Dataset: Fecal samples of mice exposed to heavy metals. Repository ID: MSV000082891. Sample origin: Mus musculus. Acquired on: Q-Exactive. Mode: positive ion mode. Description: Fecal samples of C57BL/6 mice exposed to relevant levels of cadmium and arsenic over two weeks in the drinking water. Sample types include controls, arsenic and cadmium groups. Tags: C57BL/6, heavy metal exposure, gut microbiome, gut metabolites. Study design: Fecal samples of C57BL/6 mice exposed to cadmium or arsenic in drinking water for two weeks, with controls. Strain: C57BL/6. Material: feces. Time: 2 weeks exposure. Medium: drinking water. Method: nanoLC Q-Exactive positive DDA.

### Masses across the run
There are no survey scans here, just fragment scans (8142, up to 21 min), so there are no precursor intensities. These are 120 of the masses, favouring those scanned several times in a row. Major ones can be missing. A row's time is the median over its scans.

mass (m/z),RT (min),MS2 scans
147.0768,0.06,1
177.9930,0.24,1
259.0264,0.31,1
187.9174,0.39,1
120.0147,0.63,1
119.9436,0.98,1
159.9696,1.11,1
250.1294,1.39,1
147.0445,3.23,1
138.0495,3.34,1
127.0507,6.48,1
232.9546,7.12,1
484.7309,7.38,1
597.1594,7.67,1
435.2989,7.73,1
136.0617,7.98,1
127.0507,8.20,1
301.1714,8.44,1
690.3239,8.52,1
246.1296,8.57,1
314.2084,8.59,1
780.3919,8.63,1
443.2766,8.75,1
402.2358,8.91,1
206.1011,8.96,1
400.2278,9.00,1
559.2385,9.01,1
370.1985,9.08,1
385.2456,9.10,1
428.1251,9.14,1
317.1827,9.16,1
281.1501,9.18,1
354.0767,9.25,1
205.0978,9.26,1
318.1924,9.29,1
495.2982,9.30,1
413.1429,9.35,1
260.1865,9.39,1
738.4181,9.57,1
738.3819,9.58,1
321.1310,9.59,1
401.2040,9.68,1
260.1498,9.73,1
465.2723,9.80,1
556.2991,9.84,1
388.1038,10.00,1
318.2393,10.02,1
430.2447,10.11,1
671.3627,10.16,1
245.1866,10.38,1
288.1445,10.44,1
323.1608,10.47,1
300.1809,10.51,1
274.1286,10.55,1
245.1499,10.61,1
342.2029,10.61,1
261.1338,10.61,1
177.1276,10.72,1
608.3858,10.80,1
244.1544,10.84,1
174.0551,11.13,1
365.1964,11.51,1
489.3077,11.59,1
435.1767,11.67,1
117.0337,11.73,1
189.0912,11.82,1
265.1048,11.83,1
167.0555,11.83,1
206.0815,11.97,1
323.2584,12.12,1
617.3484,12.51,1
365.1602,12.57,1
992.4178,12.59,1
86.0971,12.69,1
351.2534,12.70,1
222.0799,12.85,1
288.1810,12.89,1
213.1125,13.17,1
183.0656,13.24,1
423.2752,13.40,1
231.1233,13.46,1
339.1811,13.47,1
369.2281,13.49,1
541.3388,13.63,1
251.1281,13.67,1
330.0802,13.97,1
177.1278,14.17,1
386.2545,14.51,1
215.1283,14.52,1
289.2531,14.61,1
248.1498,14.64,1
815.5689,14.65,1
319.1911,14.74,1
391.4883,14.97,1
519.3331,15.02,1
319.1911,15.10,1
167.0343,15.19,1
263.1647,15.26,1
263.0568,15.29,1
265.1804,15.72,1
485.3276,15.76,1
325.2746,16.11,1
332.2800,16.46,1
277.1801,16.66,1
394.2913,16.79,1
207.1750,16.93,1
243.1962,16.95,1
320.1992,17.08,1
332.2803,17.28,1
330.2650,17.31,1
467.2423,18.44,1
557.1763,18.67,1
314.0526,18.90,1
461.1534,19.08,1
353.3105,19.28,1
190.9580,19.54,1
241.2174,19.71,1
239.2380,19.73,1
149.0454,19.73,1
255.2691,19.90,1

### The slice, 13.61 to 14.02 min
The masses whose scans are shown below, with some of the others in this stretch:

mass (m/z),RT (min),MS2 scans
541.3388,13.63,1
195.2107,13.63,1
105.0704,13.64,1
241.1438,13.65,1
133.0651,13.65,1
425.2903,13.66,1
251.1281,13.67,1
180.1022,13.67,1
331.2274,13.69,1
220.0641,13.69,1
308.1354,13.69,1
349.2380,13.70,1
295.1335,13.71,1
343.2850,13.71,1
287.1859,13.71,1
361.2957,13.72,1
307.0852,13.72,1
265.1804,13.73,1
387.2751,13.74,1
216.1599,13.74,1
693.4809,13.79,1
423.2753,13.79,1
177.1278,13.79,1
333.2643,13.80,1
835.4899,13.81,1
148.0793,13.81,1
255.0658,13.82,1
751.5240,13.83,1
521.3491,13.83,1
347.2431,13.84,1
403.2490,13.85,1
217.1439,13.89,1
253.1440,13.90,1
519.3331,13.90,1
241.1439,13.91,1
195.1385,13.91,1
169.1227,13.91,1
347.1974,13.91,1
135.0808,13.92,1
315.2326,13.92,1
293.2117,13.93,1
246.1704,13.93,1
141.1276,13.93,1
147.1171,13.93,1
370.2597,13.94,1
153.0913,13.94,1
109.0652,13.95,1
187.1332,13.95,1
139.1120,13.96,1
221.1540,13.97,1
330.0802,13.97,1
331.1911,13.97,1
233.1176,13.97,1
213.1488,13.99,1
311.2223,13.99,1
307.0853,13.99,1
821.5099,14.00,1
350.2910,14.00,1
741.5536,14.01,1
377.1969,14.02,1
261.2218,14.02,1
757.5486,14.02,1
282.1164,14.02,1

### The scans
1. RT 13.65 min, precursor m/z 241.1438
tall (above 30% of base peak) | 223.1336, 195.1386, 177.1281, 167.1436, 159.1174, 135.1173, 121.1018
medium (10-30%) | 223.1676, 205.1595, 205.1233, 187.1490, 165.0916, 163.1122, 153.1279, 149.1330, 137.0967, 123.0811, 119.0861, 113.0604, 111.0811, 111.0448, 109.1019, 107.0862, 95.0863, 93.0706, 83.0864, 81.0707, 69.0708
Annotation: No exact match. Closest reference: a known compound, CC(C(=O)O)=C1CCC2(C)CCC(O)C(C)C2C1=O ([M+H]+ 267.1591), shifted by -26.0157 (-C2H2). 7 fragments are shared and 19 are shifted. So [M+H]+ of C13H20O4. Treat the relationship as a lead only.
Annotated peaks:
  223.1336 = C13H19O3+ (H2O lost)
  205.1233 = C13H17O2+ (2 H2O lost)
  195.1386 = C12H19O2+ (CH2O2 lost)
  177.1281 = C12H17O+ (CH2O2 + H2O lost)
  167.1436 = C11H19O+ (C2H2O3 lost)
  163.1122 = C11H15O+ (C2H6O3 lost)
  159.1174 = C12H15+
  149.1330 = C11H17+ (C2H4O4 lost)
  137.0967 = C9H13O+ (C4H8O3 lost)
  135.1173 = C10H15+ (C3H6O4 lost)
  123.0811 = C8H11O+ (C5H10O3 lost)
  121.1018 = C9H13+ (C4H8O4 lost)
  119.0861 = C9H11+ (C4H10O4 lost)
  113.0604 = C6H9O2+ (C7H12O2 lost)
  111.0811 = C7H11O+ (C6H10O3 lost)
  109.1019 = C8H13+ (C5H8O4 lost)
  107.0862 = C8H11+ (C5H10O4 lost)
  95.0863 = C7H11+ (C6H10O4 lost)
  93.0706 = C7H9+ (C6H12O4 lost)
  83.0864 = C6H11+ (C7H10O4 lost)
  81.0707 = C6H9+ (C7H12O4 lost)
  69.0708 = C5H9+ (C8H12O4 lost)

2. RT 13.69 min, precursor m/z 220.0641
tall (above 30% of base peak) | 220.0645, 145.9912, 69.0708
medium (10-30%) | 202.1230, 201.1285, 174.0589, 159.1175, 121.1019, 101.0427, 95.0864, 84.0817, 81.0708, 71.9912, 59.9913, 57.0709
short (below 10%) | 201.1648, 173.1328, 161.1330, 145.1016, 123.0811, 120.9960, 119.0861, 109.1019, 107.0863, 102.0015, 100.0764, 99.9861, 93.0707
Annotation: Likely formula C8H13NO4S ([M+H]+, ion C8H14NO4S+).
Annotated peaks:
  220.0645 = C8H14NO4S+ (precursor)
  174.0589 = C7H12NO2S+ (CH2O2 lost)
  145.9912 = C4H4NO3S+ (C4H10O lost)
  123.0811 = C8H11O+ (H3NO3S lost)
  120.9960 = C3H5O3S+ (C5H9NO lost)
  109.1019 = C8H13+ (HNO4S lost)
  107.0863 = C8H11+ (H3NO4S lost)
  102.0015 = C3H4NOS+ (C5H10O3 lost)
  101.0427 = C5H9S+ (C3H5NO4 lost)
  100.0764 = C5H10NO+ (C3H4O3S lost)
  99.9861 = C3H2NOS+ (C5H12O3 lost)
  95.0864 = C7H11+ (CH3NO4S lost)
  93.0707 = C7H9+ (CH5NO4S lost)
  84.0817 = C5H10N+ (C3H4O4S lost)
  81.0708 = C6H9+ (C2H5NO4S lost)
  71.9912 = C2H2NS+ (C6H12O4 lost)
  69.0708 = C5H9+ (C3H5NO4S lost)
  59.9913 = CH2NS+ (C7H12O4 lost)
  57.0709 = C4H9+ (C4H5NO4S lost)

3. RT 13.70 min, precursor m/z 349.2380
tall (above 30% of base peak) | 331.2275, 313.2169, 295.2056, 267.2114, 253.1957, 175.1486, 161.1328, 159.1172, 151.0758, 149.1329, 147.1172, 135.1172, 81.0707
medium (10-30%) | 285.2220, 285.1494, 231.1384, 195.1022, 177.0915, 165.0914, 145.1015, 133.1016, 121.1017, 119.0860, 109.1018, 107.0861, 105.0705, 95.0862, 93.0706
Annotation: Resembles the [M+H-H2O]+ spectrum of aphidicolin (CC1(CO)C(O)CCC2(C)C1CCC1CC3CC12CCC3(O)CO, m/z 321.2424); the precursor differs by +CO. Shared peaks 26, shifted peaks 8. That gives C21H33O4+. The formula is firmer than the structure.
Annotated peaks:
  331.2275 = C21H31O3+ (H2O lost)
  313.2169 = C21H29O2+ (2 H2O lost)
  285.2220 = C20H29O+ (CH2O2 + H2O lost)
  267.2114 = C20H27+
  231.1384 = C15H19O2+ (C6H14O2 lost)
  175.1486 = C13H19+ (C8H14O4 lost)
  161.1328 = C12H17+ (C9H16O4 lost)
  159.1172 = C12H15+ (C9H18O4 lost)
  149.1329 = C11H17+
  147.1172 = C11H15+
  145.1015 = C11H13+
  135.1172 = C10H15+
  133.1016 = C10H13+
  121.1017 = C9H13+
  119.0860 = C9H11+
  109.1018 = C8H13+
  107.0861 = C8H11+
  105.0705 = C8H9+
  95.0862 = C7H11+
  93.0706 = C7H9+
  81.0707 = C6H9+

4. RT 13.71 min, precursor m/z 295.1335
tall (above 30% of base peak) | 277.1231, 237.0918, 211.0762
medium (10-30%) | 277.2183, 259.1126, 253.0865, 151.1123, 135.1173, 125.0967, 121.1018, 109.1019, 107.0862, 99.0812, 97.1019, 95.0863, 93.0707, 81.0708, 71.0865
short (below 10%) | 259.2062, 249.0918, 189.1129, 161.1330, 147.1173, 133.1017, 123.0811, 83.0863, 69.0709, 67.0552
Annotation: Best ion formula, uncertain: C19H19O3+.
Annotated peaks:
  277.1231 = C19H17O2+ (H2O lost)
  259.1126 = C19H15O+ (2 H2O lost)
  253.0865 = C16H13O3+ (C3H6 lost)
  249.0918 = C17H13O2+ (C2H6O lost)
  237.0918 = C16H13O2+ (C3H6O lost)
  211.0762 = C14H11O2+ (C5H8O lost)
  147.1173 = C11H15+ (C8H4O3 lost)
  133.1017 = C10H13+ (C9H6O3 lost)
  125.0967 = C8H13O+ (C11H6O2 lost)
  123.0811 = C8H11O+ (C11H8O2 lost)
  121.1018 = C9H13+ (C10H6O3 lost)
  109.1019 = C8H13+ (C11H6O3 lost)
  107.0862 = C8H11+ (C11H8O3 lost)
  99.0812 = C6H11O+ (C13H8O2 lost)
  97.1019 = C7H13+ (C12H6O3 lost)
  95.0863 = C7H11+
  93.0707 = C7H9+
  83.0863 = C6H11+
  81.0708 = C6H9+
  71.0865 = C5H11+
  69.0709 = C5H9+
  67.0552 = C5H7+

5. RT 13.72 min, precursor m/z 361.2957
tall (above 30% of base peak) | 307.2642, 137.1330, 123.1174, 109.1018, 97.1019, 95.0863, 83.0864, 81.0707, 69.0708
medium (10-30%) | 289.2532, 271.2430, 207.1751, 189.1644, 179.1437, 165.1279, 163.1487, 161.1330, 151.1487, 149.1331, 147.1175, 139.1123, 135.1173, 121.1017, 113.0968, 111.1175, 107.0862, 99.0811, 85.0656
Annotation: Likely formula C20H40O5 ([M+H]+, ion C20H41O5+).
Chance of each structure for C20H40O5 [M+H]+:
  12,19,20-trihydroxyicosanoic acid, O=C(O)CCCCCCCCCCC(O)CCCCCCC(O)CO (0.06)
  O=C(O)CCCCCCCCCC(O)C(O)CCCCCCCCO (in silico) (0.05)
  not listed (0.89)
Annotated peaks:
  307.2642 = C20H35O2+ (3 H2O lost)
  289.2532 = C20H33O+
  271.2430 = C20H31+
  189.1644 = C14H21+
  179.1437 = C12H19O+
  165.1279 = C11H17O+
  163.1487 = C12H19+
  161.1330 = C12H17+
  151.1487 = C11H19+
  149.1331 = C11H17+
  147.1175 = C11H15+
  139.1123 = C9H15O+
  137.1330 = C10H17+
  135.1173 = C10H15+
  123.1174 = C9H15+
  121.1017 = C9H13+
  113.0968 = C7H13O+
  111.1175 = C8H15+
  109.1018 = C8H13+
  107.0862 = C8H11+
  99.0811 = C6H11O+
  97.1019 = C7H13+
  95.0863 = C7H11+
  85.0656 = C5H9O+
  83.0864 = C6H11+
  81.0707 = C6H9+
  69.0708 = C5H9+

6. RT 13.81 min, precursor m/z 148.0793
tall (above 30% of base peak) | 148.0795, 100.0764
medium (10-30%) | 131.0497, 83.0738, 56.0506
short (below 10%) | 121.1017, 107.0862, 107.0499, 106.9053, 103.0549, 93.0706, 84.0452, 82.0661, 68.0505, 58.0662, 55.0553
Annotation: Likely formula C6H13NOS ([M+H]+, ion C6H14NOS+).
Annotated peaks:
  148.0795 = C6H14NOS+ (precursor)
  100.0764 = C5H10NO+ (CH4S lost)
  56.0506 = C3H6N+ (C3H8OS lost)
  55.0553 = C4H7+ (C2H7NOS lost)

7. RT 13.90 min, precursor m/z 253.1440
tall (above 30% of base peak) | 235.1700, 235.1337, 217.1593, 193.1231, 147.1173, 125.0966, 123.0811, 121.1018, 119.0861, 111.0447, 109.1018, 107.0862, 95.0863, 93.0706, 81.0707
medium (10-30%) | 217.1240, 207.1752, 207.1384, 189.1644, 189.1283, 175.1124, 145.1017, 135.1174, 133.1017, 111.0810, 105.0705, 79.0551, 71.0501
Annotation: Composition C14H21O4+; not identified further.
Annotated peaks:
  235.1337 = C14H19O3+ (H2O lost)
  217.1240 = C14H17O2+ (2 H2O lost)
  207.1384 = C13H19O2+ (CH2O2 lost)
  193.1231 = C12H17O2+ (C2H4O2 lost)
  189.1283 = C13H17O+ (CH2O2 + H2O lost)
  175.1124 = C12H15O+ (C2H6O3 lost)
  147.1173 = C11H15+ (C3H6O4 lost)
  145.1017 = C11H13+ (C3H8O4 lost)
  135.1174 = C10H15+ (C4H6O4 lost)
  133.1017 = C10H13+ (C4H8O4 lost)
  125.0966 = C8H13O+ (C6H8O3 lost)
  123.0811 = C8H11O+ (C6H10O3 lost)
  121.1018 = C9H13+ (C5H8O4 lost)
  119.0861 = C9H11+ (C5H10O4 lost)
  111.0810 = C7H11O+ (C7H10O3 lost)
  111.0447 = C6H7O2+ (C8H14O2 lost)
  109.1018 = C8H13+ (C6H8O4 lost)
  107.0862 = C8H11+ (C6H10O4 lost)
  105.0705 = C8H9+ (C6H12O4 lost)
  95.0863 = C7H11+ (C7H10O4 lost)
  93.0706 = C7H9+ (C7H12O4 lost)
  81.0707 = C6H9+ (C8H12O4 lost)
  79.0551 = C6H7+ (C8H14O4 lost)
  71.0501 = C4H7O+ (C10H14O3 lost)

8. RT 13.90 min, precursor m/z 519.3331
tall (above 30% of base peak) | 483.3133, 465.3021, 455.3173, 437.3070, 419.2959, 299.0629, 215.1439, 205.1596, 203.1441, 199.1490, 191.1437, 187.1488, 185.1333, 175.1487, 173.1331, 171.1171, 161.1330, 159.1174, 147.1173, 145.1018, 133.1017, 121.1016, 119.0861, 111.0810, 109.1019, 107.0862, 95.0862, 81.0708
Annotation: Level 3: related to the [M+H]+ ion of a known compound, CC1CCC2(C(=O)O)CCC3(C)C(=CCC4C5(C)C(O)C(O)C(O)C(C)(C)C5CCC43C)C2C1(C)O, with +O -H2 (+13.9793 Da). 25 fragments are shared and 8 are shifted. Formula C30H46O7, [M+H]+. The formula is firmer than the structure.
Annotated peaks:
  483.3133 = C30H43O5+ (2 H2O lost)
  465.3021 = C30H41O4+ (3 H2O lost)
  455.3173 = C29H43O4+ (CH2O2 + H2O lost)
  437.3070 = C29H41O3+
  419.2959 = C29H39O2+
  215.1439 = C15H19O+
  205.1596 = C14H21O+
  203.1441 = C14H19O+
  199.1490 = C15H19+
  191.1437 = C13H19O+
  187.1488 = C14H19+
  185.1333 = C14H17+
  175.1487 = C13H19+
  173.1331 = C13H17+
  171.1171 = C13H15+
  161.1330 = C12H17+
  159.1174 = C12H15+
  147.1173 = C11H15+
  145.1018 = C11H13+
  133.1017 = C10H13+
  121.1016 = C9H13+
  119.0861 = C9H11+
  107.0862 = C8H11+
  95.0862 = C7H11+

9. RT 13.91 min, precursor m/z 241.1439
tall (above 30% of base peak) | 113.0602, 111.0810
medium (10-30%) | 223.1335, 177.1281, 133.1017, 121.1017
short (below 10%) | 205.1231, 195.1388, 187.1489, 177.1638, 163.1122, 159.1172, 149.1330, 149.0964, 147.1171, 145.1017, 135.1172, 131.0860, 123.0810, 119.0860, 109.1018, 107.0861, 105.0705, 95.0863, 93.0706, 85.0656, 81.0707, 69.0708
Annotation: Likely formula C13H20O4 ([M+H]+, ion C13H21O4+).
Annotated peaks:
  223.1335 = C13H19O3+ (H2O lost)
  205.1231 = C13H17O2+ (2 H2O lost)
  195.1388 = C12H19O2+ (CH2O2 lost)
  177.1281 = C12H17O+ (CH2O2 + H2O lost)
  159.1172 = C12H15+
  133.1017 = C10H13+ (C3H8O4 lost)
  123.0810 = C8H11O+ (C5H10O3 lost)
  121.1017 = C9H13+ (C4H8O4 lost)
  113.0602 = C6H9O2+ (C7H12O2 lost)
  111.0810 = C7H11O+ (C6H10O3 lost)
  109.1018 = C8H13+ (C5H8O4 lost)
  107.0861 = C8H11+ (C5H10O4 lost)
  95.0863 = C7H11+ (C6H10O4 lost)
  93.0706 = C7H9+ (C6H12O4 lost)
  81.0707 = C6H9+ (C7H12O4 lost)

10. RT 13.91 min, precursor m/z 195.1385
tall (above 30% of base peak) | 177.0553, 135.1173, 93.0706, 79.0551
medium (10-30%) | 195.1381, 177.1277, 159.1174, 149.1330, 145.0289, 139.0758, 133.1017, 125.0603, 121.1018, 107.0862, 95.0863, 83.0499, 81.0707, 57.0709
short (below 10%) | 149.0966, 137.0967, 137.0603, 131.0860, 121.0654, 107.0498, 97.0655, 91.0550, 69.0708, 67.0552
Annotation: Composition C12H19O2+; not identified further.
Annotated peaks:
  195.1381 = C12H19O2+ (precursor)
  177.1277 = C12H17O+ (H2O lost)
  159.1174 = C12H15+ (2 H2O lost)
  149.1330 = C11H17+ (CH2O2 lost)
  149.0966 = C10H13O+ (C2H6O lost)
  139.0758 = C8H11O2+ (C4H8 lost)
  137.0967 = C9H13O+ (C3H6O lost)
  137.0603 = C8H9O2+ (C4H10 lost)
  135.1173 = C10H15+ (C2H4O2 lost)
  133.1017 = C10H13+ (C2H6O2 lost)
  131.0860 = C10H11+
  125.0603 = C7H9O2+ (C5H10 lost)
  121.1018 = C9H13+ (C3H6O2 lost)
  121.0654 = C8H9O+ (C4H10O lost)
  107.0862 = C8H11+ (C4H8O2 lost)
  107.0498 = C7H7O+ (C5H12O lost)
  97.0655 = C6H9O+ (C6H10O lost)
  95.0863 = C7H11+ (C5H8O2 lost)
  93.0706 = C7H9+ (C5H10O2 lost)
  91.0550 = C7H7+ (C5H12O2 lost)
  83.0499 = C5H7O+ (C7H12O lost)
  81.0707 = C6H9+ (C6H10O2 lost)
  79.0551 = C6H7+ (C6H12O2 lost)
  69.0708 = C5H9+ (C7H10O2 lost)
  67.0552 = C5H7+ (C7H12O2 lost)
  57.0709 = C4H9+ (C8H10O2 lost)

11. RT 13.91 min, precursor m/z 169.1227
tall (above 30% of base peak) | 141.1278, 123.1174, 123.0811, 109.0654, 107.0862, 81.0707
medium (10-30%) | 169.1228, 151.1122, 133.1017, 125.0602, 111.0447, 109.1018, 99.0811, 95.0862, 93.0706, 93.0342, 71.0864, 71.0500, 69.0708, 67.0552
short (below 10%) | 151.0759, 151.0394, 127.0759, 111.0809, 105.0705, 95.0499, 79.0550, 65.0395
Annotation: Composition C10H17O2+; not identified further.
Annotated peaks:
  169.1228 = C10H17O2+ (precursor)
  151.1122 = C10H15O+ (H2O lost)
  141.1278 = C9H17O+ (CO lost)
  133.1017 = C10H13+ (2 H2O lost)
  127.0759 = C7H11O2+ (C3H6 lost)
  125.0602 = C7H9O2+ (C3H8 lost)
  123.1174 = C9H15+ (CH2O2 lost)
  123.0811 = C8H11O+ (C2H6O lost)
  111.0809 = C7H11O+ (C3H6O lost)
  111.0447 = C6H7O2+ (C4H10 lost)
  109.1018 = C8H13+ (C2H4O2 lost)
  109.0654 = C7H9O+ (C3H8O lost)
  107.0862 = C8H11+ (C2H6O2 lost)
  105.0705 = C8H9+
  99.0811 = C6H11O+ (C4H6O lost)
  95.0862 = C7H11+ (C3H6O2 lost)
  95.0499 = C6H7O+ (C4H10O lost)
  93.0706 = C7H9+ (C3H8O2 lost)
  81.0707 = C6H9+ (C4H8O2 lost)
  79.0550 = C6H7+ (C4H10O2 lost)
  71.0864 = C5H11+ (C5H6O2 lost)
  71.0500 = C4H7O+ (C6H10O lost)
  69.0708 = C5H9+ (C5H8O2 lost)
  67.0552 = C5H7+ (C5H10O2 lost)
  65.0395 = C5H5+ (C5H12O2 lost)

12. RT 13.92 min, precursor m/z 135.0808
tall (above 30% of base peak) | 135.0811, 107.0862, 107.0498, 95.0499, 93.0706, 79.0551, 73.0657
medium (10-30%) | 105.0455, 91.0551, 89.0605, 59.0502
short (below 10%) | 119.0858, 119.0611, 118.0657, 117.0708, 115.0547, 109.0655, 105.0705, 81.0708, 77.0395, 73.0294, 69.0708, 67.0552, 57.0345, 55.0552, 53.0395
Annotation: Composition C9H11O+; not identified further.
Annotated peaks:
  135.0811 = C9H11O+ (precursor)
  117.0708 = C9H9+ (H2O lost)
  107.0862 = C8H11+ (CO lost)
  107.0498 = C7H7O+ (C2H4 lost)
  105.0705 = C8H9+ (CH2O lost)
  95.0499 = C6H7O+ (C3H4 lost)
  93.0706 = C7H9+ (C2H2O lost)
  91.0551 = C7H7+ (C2H4O lost)
  81.0708 = C6H9+ (C3H2O lost)
  79.0551 = C6H7+ (C3H4O lost)
  77.0395 = C6H5+ (C3H6O lost)
  67.0552 = C5H7+ (C4H4O lost)
  59.0502 = C3H7O+ (C6H4 lost)
  55.0552 = C4H7+ (C5H4O lost)
  53.0395 = C4H5+ (C5H6O lost)

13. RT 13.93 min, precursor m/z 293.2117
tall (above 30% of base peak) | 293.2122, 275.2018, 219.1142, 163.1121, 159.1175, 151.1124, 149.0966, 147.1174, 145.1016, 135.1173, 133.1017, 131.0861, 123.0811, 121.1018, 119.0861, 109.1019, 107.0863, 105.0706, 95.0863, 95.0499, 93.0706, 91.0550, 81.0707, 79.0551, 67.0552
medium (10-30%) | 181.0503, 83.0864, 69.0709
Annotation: Composition C18H29O3+; not identified further. Class: Fatty Acyls.
Annotated peaks:
  293.2122 = C18H29O3+ (precursor)
  275.2018 = C18H27O2+ (H2O lost)
  163.1121 = C11H15O+ (C7H14O2 lost)
  159.1175 = C12H15+ (C6H14O3 lost)
  151.1124 = C10H15O+ (C8H14O2 lost)
  149.0966 = C10H13O+ (C8H16O2 lost)
  147.1174 = C11H15+ (C7H14O3 lost)
  145.1016 = C11H13+ (C7H16O3 lost)
  135.1173 = C10H15+ (C8H14O3 lost)
  133.1017 = C10H13+ (C8H16O3 lost)
  131.0861 = C10H11+ (C8H18O3 lost)
  123.0811 = C8H11O+ (C10H18O2 lost)
  121.1018 = C9H13+ (C9H16O3 lost)
  119.0861 = C9H11+ (C9H18O3 lost)
  109.1019 = C8H13+ (C10H16O3 lost)
  107.0863 = C8H11+ (C10H18O3 lost)
  105.0706 = C8H9+ (C10H20O3 lost)
  95.0863 = C7H11+ (C11H18O3 lost)
  95.0499 = C6H7O+ (C12H22O2 lost)
  93.0706 = C7H9+
  91.0550 = C7H7+
  83.0864 = C6H11+
  81.0707 = C6H9+
  79.0551 = C6H7+
  69.0709 = C5H9+
  67.0552 = C5H7+

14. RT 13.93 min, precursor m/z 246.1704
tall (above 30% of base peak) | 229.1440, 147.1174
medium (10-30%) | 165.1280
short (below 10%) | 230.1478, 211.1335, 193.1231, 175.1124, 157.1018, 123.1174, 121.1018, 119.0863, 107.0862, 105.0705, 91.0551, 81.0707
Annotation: Composition C12H24NO4+; not identified further. Class: Fatty Acyls.
Annotated peaks:
  229.1440 = C12H21O4+ (NH3 lost)
  211.1335 = C12H19O3+ (H2O + NH3 lost)
  193.1231 = C12H17O2+ (2 H2O + NH3 lost)
  175.1124 = C12H15O+
  165.1280 = C11H17O+
  157.1018 = C12H13+
  147.1174 = C11H15+
  123.1174 = C9H15+ (C3H9NO4 lost)
  81.0707 = C6H9+ (C6H15NO4 lost)

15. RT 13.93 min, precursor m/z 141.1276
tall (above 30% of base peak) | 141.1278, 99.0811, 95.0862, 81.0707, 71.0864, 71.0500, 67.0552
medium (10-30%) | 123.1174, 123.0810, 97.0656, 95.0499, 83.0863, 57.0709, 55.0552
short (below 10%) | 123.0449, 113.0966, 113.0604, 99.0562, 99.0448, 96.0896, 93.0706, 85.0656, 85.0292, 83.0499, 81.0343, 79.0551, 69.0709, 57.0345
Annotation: Composition C9H17O+; not identified further.
Annotated peaks:
  141.1278 = C9H17O+ (precursor)
  123.1174 = C9H15+ (H2O lost)
  113.0966 = C7H13O+ (C2H4 lost)
  99.0811 = C6H11O+ (C3H6 lost)
  97.0656 = C6H9O+ (C3H8 lost)
  95.0862 = C7H11+ (C2H6O lost)
  93.0706 = C7H9+
  85.0656 = C5H9O+ (C4H8 lost)
  83.0863 = C6H11+ (C3H6O lost)
  83.0499 = C5H7O+ (C4H10 lost)
  81.0707 = C6H9+ (C3H8O lost)
  79.0551 = C6H7+
  71.0864 = C5H11+ (C4H6O lost)
  71.0500 = C4H7O+ (C5H10 lost)
  69.0709 = C5H9+ (C4H8O lost)
  67.0552 = C5H7+ (C4H10O lost)
  57.0709 = C4H9+ (C5H8O lost)
  57.0345 = C3H5O+ (C6H12 lost)
  55.0552 = C4H7+ (C5H10O lost)

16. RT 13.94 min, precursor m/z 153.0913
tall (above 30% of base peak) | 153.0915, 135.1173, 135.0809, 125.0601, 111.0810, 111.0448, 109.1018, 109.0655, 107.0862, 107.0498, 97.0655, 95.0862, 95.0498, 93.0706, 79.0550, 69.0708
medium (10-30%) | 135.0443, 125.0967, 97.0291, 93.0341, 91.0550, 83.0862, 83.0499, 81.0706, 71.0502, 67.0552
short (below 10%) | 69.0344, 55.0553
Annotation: Composition C9H13O2+; not identified further.
Annotated peaks:
  153.0915 = C9H13O2+ (precursor)
  135.0809 = C9H11O+ (H2O lost)
  125.0967 = C8H13O+ (CO lost)
  125.0601 = C7H9O2+ (C2H4 lost)
  111.0810 = C7H11O+ (C2H2O lost)
  111.0448 = C6H7O2+ (C3H6 lost)
  109.1018 = C8H13+ (CO2 lost)
  109.0655 = C7H9O+ (C2H4O lost)
  107.0862 = C8H11+ (CH2O2 lost)
  107.0498 = C7H7O+ (C2H6O lost)
  97.0655 = C6H9O+ (C3H4O lost)
  97.0291 = C5H5O2+ (C4H8 lost)
  95.0862 = C7H11+ (C2H2O2 lost)
  95.0498 = C6H7O+ (C3H6O lost)
  93.0706 = C7H9+ (C2H4O2 lost)
  93.0341 = C6H5O+ (C3H8O lost)
  91.0550 = C7H7+ (C2H6O2 lost)
  83.0862 = C6H11+ (C3H2O2 lost)
  83.0499 = C5H7O+ (C4H6O lost)
  81.0706 = C6H9+ (C3H4O2 lost)
  79.0550 = C6H7+ (C3H6O2 lost)
  71.0502 = C4H7O+ (C5H6O lost)
  69.0708 = C5H9+ (C4H4O2 lost)
  69.0344 = C4H5O+ (C5H8O lost)
  67.0552 = C5H7+ (C4H6O2 lost)
  55.0553 = C4H7+ (C5H6O2 lost)

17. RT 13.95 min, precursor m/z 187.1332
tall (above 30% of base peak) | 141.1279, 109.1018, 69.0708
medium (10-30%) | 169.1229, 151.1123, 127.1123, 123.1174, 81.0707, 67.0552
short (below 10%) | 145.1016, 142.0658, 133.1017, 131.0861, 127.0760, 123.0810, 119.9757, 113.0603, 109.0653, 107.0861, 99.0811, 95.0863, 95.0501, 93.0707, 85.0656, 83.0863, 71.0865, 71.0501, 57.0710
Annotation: Composition C10H19O3+; not identified further.
Annotated peaks:
  169.1229 = C10H17O2+ (H2O lost)
  151.1123 = C10H15O+ (2 H2O lost)
  141.1279 = C9H17O+ (CH2O2 lost)
  133.1017 = C10H13+ (3 H2O lost)
  127.1123 = C8H15O+ (C2H4O2 lost)
  127.0760 = C7H11O2+ (C3H8O lost)
  123.1174 = C9H15+ (CH2O2 + H2O lost)
  123.0810 = C8H11O+
  113.0603 = C6H9O2+ (C4H10O lost)
  109.1018 = C8H13+ (C2H6O3 lost)
  109.0653 = C7H9O+
  107.0861 = C8H11+
  99.0811 = C6H11O+ (C4H8O2 lost)
  95.0863 = C7H11+ (C3H8O3 lost)
  81.0707 = C6H9+ (C4H10O3 lost)
  71.0865 = C5H11+ (C5H8O3 lost)
  71.0501 = C4H7O+ (C6H12O2 lost)
  69.0708 = C5H9+ (C5H10O3 lost)
  67.0552 = C5H7+ (C5H12O3 lost)

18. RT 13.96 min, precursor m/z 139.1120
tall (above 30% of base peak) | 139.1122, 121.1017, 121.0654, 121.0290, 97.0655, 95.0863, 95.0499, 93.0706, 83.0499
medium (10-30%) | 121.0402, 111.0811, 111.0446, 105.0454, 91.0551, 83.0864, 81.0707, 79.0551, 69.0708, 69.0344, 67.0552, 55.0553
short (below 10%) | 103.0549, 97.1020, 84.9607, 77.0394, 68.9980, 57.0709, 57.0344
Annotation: Composition C9H15O+; not identified further.
Annotated peaks:
  139.1122 = C9H15O+ (precursor)
  121.1017 = C9H13+ (H2O lost)
  111.0811 = C7H11O+ (C2H4 lost)
  97.1020 = C7H13+ (C2H2O lost)
  97.0655 = C6H9O+ (C3H6 lost)
  95.0863 = C7H11+ (C2H4O lost)
  95.0499 = C6H7O+ (C3H8 lost)
  93.0706 = C7H9+ (C2H6O lost)
  91.0551 = C7H7+
  83.0864 = C6H11+ (C3H4O lost)
  83.0499 = C5H7O+ (C4H8 lost)
  81.0707 = C6H9+ (C3H6O lost)
  79.0551 = C6H7+ (C3H8O lost)
  77.0394 = C6H5+
  69.0708 = C5H9+ (C4H6O lost)
  69.0344 = C4H5O+ (C5H10 lost)
  67.0552 = C5H7+ (C4H8O lost)
  57.0709 = C4H9+ (C5H6O lost)
  57.0344 = C3H5O+ (C6H10 lost)
  55.0553 = C4H7+ (C5H8O lost)

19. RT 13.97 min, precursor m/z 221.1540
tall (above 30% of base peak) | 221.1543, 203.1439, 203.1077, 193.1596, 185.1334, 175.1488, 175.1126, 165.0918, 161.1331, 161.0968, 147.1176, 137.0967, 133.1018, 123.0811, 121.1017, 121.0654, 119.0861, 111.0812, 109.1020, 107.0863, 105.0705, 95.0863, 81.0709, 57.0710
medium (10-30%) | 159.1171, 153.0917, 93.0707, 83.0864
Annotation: Composition C14H21O2+; not identified further.
Annotated peaks:
  221.1543 = C14H21O2+ (precursor)
  203.1439 = C14H19O+ (H2O lost)
  193.1596 = C13H21O+ (CO lost)
  185.1334 = C14H17+ (2 H2O lost)
  175.1488 = C13H19+ (CH2O2 lost)
  175.1126 = C12H15O+ (C2H6O lost)
  165.0918 = C10H13O2+ (C4H8 lost)
  161.1331 = C12H17+ (C2H4O2 lost)
  161.0968 = C11H13O+ (C3H8O lost)
  159.1171 = C12H15+ (C2H6O2 lost)
  153.0917 = C9H13O2+ (C5H8 lost)
  147.1176 = C11H15+ (C3H6O2 lost)
  137.0967 = C9H13O+ (C5H8O lost)
  133.1018 = C10H13+ (C4H8O2 lost)
  123.0811 = C8H11O+ (C6H10O lost)
  121.1017 = C9H13+ (C5H8O2 lost)
  121.0654 = C8H9O+ (C6H12O lost)
  119.0861 = C9H11+ (C5H10O2 lost)
  111.0812 = C7H11O+ (C7H10O lost)
  109.1020 = C8H13+ (C6H8O2 lost)
  107.0863 = C8H11+ (C6H10O2 lost)
  105.0705 = C8H9+ (C6H12O2 lost)
  95.0863 = C7H11+ (C7H10O2 lost)
  93.0707 = C7H9+ (C7H12O2 lost)
  83.0864 = C6H11+ (C8H10O2 lost)
  81.0709 = C6H9+ (C8H12O2 lost)
  57.0710 = C4H9+ (C10H12O2 lost)

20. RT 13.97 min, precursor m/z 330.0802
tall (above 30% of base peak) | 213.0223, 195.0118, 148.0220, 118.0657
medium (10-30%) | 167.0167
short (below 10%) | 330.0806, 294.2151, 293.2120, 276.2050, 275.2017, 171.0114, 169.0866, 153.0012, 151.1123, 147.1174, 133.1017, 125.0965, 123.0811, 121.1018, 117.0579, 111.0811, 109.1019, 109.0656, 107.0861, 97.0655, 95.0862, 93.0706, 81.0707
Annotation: Likely formula C17H15NO4S ([M+H]+, ion C17H16NO4S+).
Annotated peaks:
  330.0806 = C17H16NO4S+ (precursor)
  213.0223 = C9H9O4S+ (C8H7N lost)
  195.0118 = C9H7O3S+ (C8H9NO lost)
  167.0167 = C8H7O2S+ (C9H9NO2 lost)
  148.0220 = C8H6NS+ (C9H10O4 lost)
  118.0657 = C8H8N+

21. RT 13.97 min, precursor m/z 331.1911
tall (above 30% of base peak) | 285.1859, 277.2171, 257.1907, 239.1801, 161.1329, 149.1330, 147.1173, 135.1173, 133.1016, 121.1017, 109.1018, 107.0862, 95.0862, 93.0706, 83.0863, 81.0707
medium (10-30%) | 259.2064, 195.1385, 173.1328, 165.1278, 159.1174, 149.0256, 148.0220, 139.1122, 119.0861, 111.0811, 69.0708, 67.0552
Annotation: Composition C20H27O4+; not identified further.
Annotated peaks:
  285.1859 = C19H25O2+ (CH2O2 lost)
  259.2064 = C18H27O+ (C2O3 lost)
  257.1907 = C18H25O+ (C2H2O3 lost)
  239.1801 = C18H23+ (C2H4O4 lost)
  195.1385 = C12H19O2+ (C8H8O2 lost)
  173.1328 = C13H17+ (C7H10O4 lost)
  165.1278 = C11H17O+ (C9H10O3 lost)
  161.1329 = C12H17+ (C8H10O4 lost)
  159.1174 = C12H15+ (C8H12O4 lost)
  149.1330 = C11H17+ (C9H10O4 lost)
  147.1173 = C11H15+ (C9H12O4 lost)
  139.1122 = C9H15O+ (C11H12O3 lost)
  135.1173 = C10H15+ (C10H12O4 lost)
  133.1016 = C10H13+ (C10H14O4 lost)
  121.1017 = C9H13+
  119.0861 = C9H11+
  111.0811 = C7H11O+
  109.1018 = C8H13+
  107.0862 = C8H11+
  95.0862 = C7H11+
  93.0706 = C7H9+
  83.0863 = C6H11+
  81.0707 = C6H9+
  69.0708 = C5H9+
  67.0552 = C5H7+

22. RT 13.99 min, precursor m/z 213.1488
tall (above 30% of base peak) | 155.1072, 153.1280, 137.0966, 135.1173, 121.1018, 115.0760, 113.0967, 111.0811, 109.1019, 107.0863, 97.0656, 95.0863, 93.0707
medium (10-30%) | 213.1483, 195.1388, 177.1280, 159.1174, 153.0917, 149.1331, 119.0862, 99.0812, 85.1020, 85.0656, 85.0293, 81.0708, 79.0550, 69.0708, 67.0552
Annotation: Likely formula C12H20O3 ([M+H]+, ion C12H21O3+).
Annotated peaks:
  213.1483 = C12H21O3+ (precursor)
  195.1388 = C12H19O2+ (H2O lost)
  177.1280 = C12H17O+ (2 H2O lost)
  159.1174 = C12H15+ (3 H2O lost)
  155.1072 = C9H15O2+ (C3H6O lost)
  153.1280 = C10H17O+ (C2H4O2 lost)
  153.0917 = C9H13O2+ (C3H8O lost)
  149.1331 = C11H17+ (CH2O2 + H2O lost)
  137.0966 = C9H13O+ (C3H8O2 lost)
  135.1173 = C10H15+ (C2H6O3 lost)
  121.1018 = C9H13+ (C3H8O3 lost)
  119.0862 = C9H11+
  115.0760 = C6H11O2+ (C6H10O lost)
  113.0967 = C7H13O+ (C5H8O2 lost)
  111.0811 = C7H11O+ (C5H10O2 lost)
  109.1019 = C8H13+ (C4H8O3 lost)
  107.0863 = C8H11+ (C4H10O3 lost)
  99.0812 = C6H11O+ (C6H10O2 lost)
  97.0656 = C6H9O+ (C6H12O2 lost)
  95.0863 = C7H11+ (C5H10O3 lost)
  93.0707 = C7H9+ (C5H12O3 lost)
  85.1020 = C6H13+ (C6H8O3 lost)
  85.0656 = C5H9O+ (C7H12O2 lost)
  85.0293 = C4H5O2+ (C8H16O lost)
  81.0708 = C6H9+ (C6H12O3 lost)
  79.0550 = C6H7+ (C6H14O3 lost)
  69.0708 = C5H9+ (C7H12O3 lost)
  67.0552 = C5H7+ (C7H14O3 lost)

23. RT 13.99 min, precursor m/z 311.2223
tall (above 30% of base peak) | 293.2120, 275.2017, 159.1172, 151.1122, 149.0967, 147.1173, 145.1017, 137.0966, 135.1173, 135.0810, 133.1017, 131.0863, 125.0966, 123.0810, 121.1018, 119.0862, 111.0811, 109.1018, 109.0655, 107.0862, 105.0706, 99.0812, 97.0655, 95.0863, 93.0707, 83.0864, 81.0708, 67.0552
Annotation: Composition C18H31O4+; not identified further. Class: Fatty Acyls.
Annotated peaks:
  293.2120 = C18H29O3+ (H2O lost)
  275.2017 = C18H27O2+ (2 H2O lost)
  159.1172 = C12H15+
  151.1122 = C10H15O+ (C8H16O3 lost)
  149.0967 = C10H13O+ (C8H18O3 lost)
  147.1173 = C11H15+ (C7H16O4 lost)
  145.1017 = C11H13+
  137.0966 = C9H13O+ (C9H18O3 lost)
  135.1173 = C10H15+ (C8H16O4 lost)
  135.0810 = C9H11O+ (C9H20O3 lost)
  133.1017 = C10H13+ (C8H18O4 lost)
  131.0863 = C10H11+
  125.0966 = C8H13O+ (C10H18O3 lost)
  123.0810 = C8H11O+ (C10H20O3 lost)
  121.1018 = C9H13+ (C9H18O4 lost)
  119.0862 = C9H11+ (C9H20O4 lost)
  111.0811 = C7H11O+
  109.1018 = C8H13+
  109.0655 = C7H9O+
  107.0862 = C8H11+
  105.0706 = C8H9+
  99.0812 = C6H11O+
  97.0655 = C6H9O+
  95.0863 = C7H11+
  93.0707 = C7H9+
  83.0864 = C6H11+
  81.0708 = C6H9+
  67.0552 = C5H7+

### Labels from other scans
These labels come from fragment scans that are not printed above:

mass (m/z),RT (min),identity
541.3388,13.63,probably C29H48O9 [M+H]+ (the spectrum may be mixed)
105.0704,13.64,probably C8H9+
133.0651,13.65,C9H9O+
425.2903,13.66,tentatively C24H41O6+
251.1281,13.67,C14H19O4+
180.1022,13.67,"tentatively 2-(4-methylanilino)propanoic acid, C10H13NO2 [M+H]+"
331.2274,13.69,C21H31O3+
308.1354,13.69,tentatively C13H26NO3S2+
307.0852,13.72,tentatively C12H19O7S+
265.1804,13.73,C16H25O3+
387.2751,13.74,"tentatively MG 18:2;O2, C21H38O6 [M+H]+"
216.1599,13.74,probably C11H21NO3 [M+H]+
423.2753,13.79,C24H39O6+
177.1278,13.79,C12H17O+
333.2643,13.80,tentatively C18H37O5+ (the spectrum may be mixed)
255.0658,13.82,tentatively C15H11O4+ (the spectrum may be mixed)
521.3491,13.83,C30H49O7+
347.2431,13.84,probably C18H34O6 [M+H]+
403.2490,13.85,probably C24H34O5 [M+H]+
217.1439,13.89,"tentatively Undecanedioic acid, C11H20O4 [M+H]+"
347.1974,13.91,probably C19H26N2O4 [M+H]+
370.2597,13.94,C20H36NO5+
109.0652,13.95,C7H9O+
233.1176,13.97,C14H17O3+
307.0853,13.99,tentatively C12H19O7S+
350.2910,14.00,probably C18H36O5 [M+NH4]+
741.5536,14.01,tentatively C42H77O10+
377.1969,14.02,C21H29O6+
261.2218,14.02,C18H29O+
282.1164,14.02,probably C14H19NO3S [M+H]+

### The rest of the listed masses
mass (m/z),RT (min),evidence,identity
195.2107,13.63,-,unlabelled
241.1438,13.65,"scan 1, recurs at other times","probably C13H20O4 [M+H]+ (perhaps background, or a peak's tail)"
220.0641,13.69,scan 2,probably C8H13NO4S [M+H]+
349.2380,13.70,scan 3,C21H33O4+
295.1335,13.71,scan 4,tentatively C19H19O3+
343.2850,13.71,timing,probably [M+H-H2O]+ of the molecule that gives 361.2957 (C20H40O5)
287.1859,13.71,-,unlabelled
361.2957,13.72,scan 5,probably C20H40O5 [M+H]+
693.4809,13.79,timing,probably [2M+H]+ of the molecule that gives 347.2431 (C18H34O6)
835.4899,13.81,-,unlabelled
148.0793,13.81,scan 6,probably C6H13NOS [M+H]+
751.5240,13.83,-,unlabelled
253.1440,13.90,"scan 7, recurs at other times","C14H21O4+ (perhaps background, or a peak's tail)"
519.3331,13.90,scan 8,probably C30H46O7 [M+H]+
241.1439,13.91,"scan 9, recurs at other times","probably C13H20O4 [M+H]+ (perhaps background, or a peak's tail)"
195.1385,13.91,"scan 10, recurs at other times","C12H19O2+ (perhaps background, or a peak's tail)"
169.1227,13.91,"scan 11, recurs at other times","C10H17O2+ (perhaps background, or a peak's tail)"
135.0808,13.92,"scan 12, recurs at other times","C9H11O+ (perhaps background, or a peak's tail)"
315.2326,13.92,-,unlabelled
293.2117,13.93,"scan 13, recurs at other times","C18H29O3+ (perhaps background, or a peak's tail)"
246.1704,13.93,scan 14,C12H24NO4+
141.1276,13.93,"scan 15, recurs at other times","C9H17O+ (perhaps background, or a peak's tail)"
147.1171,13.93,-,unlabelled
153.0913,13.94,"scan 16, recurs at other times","C9H13O2+ (perhaps background, or a peak's tail)"
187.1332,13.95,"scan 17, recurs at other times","C10H19O3+ (perhaps background, or a peak's tail)"
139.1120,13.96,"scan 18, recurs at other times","C9H15O+ (perhaps background, or a peak's tail)"
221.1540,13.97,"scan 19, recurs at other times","C14H21O2+ (perhaps background, or a peak's tail)"
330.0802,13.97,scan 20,probably C17H15NO4S [M+H]+
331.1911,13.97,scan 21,C20H27O4+
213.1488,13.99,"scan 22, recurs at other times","probably C12H20O3 [M+H]+ (perhaps background, or a peak's tail)"
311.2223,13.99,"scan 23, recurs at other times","C18H31O4+ (perhaps background, or a peak's tail)"
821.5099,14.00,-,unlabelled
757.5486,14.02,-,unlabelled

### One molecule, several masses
- At 13.72 min, 2 masses probably come from one molecule, C20H40O5: 361.2957 [M+H]+ and 343.2850 [M+H-H2O]+.
- At 13.84 min, 2 masses probably come from one molecule, C18H34O6: 347.2431 [M+H]+ and 693.4809 [2M+H]+.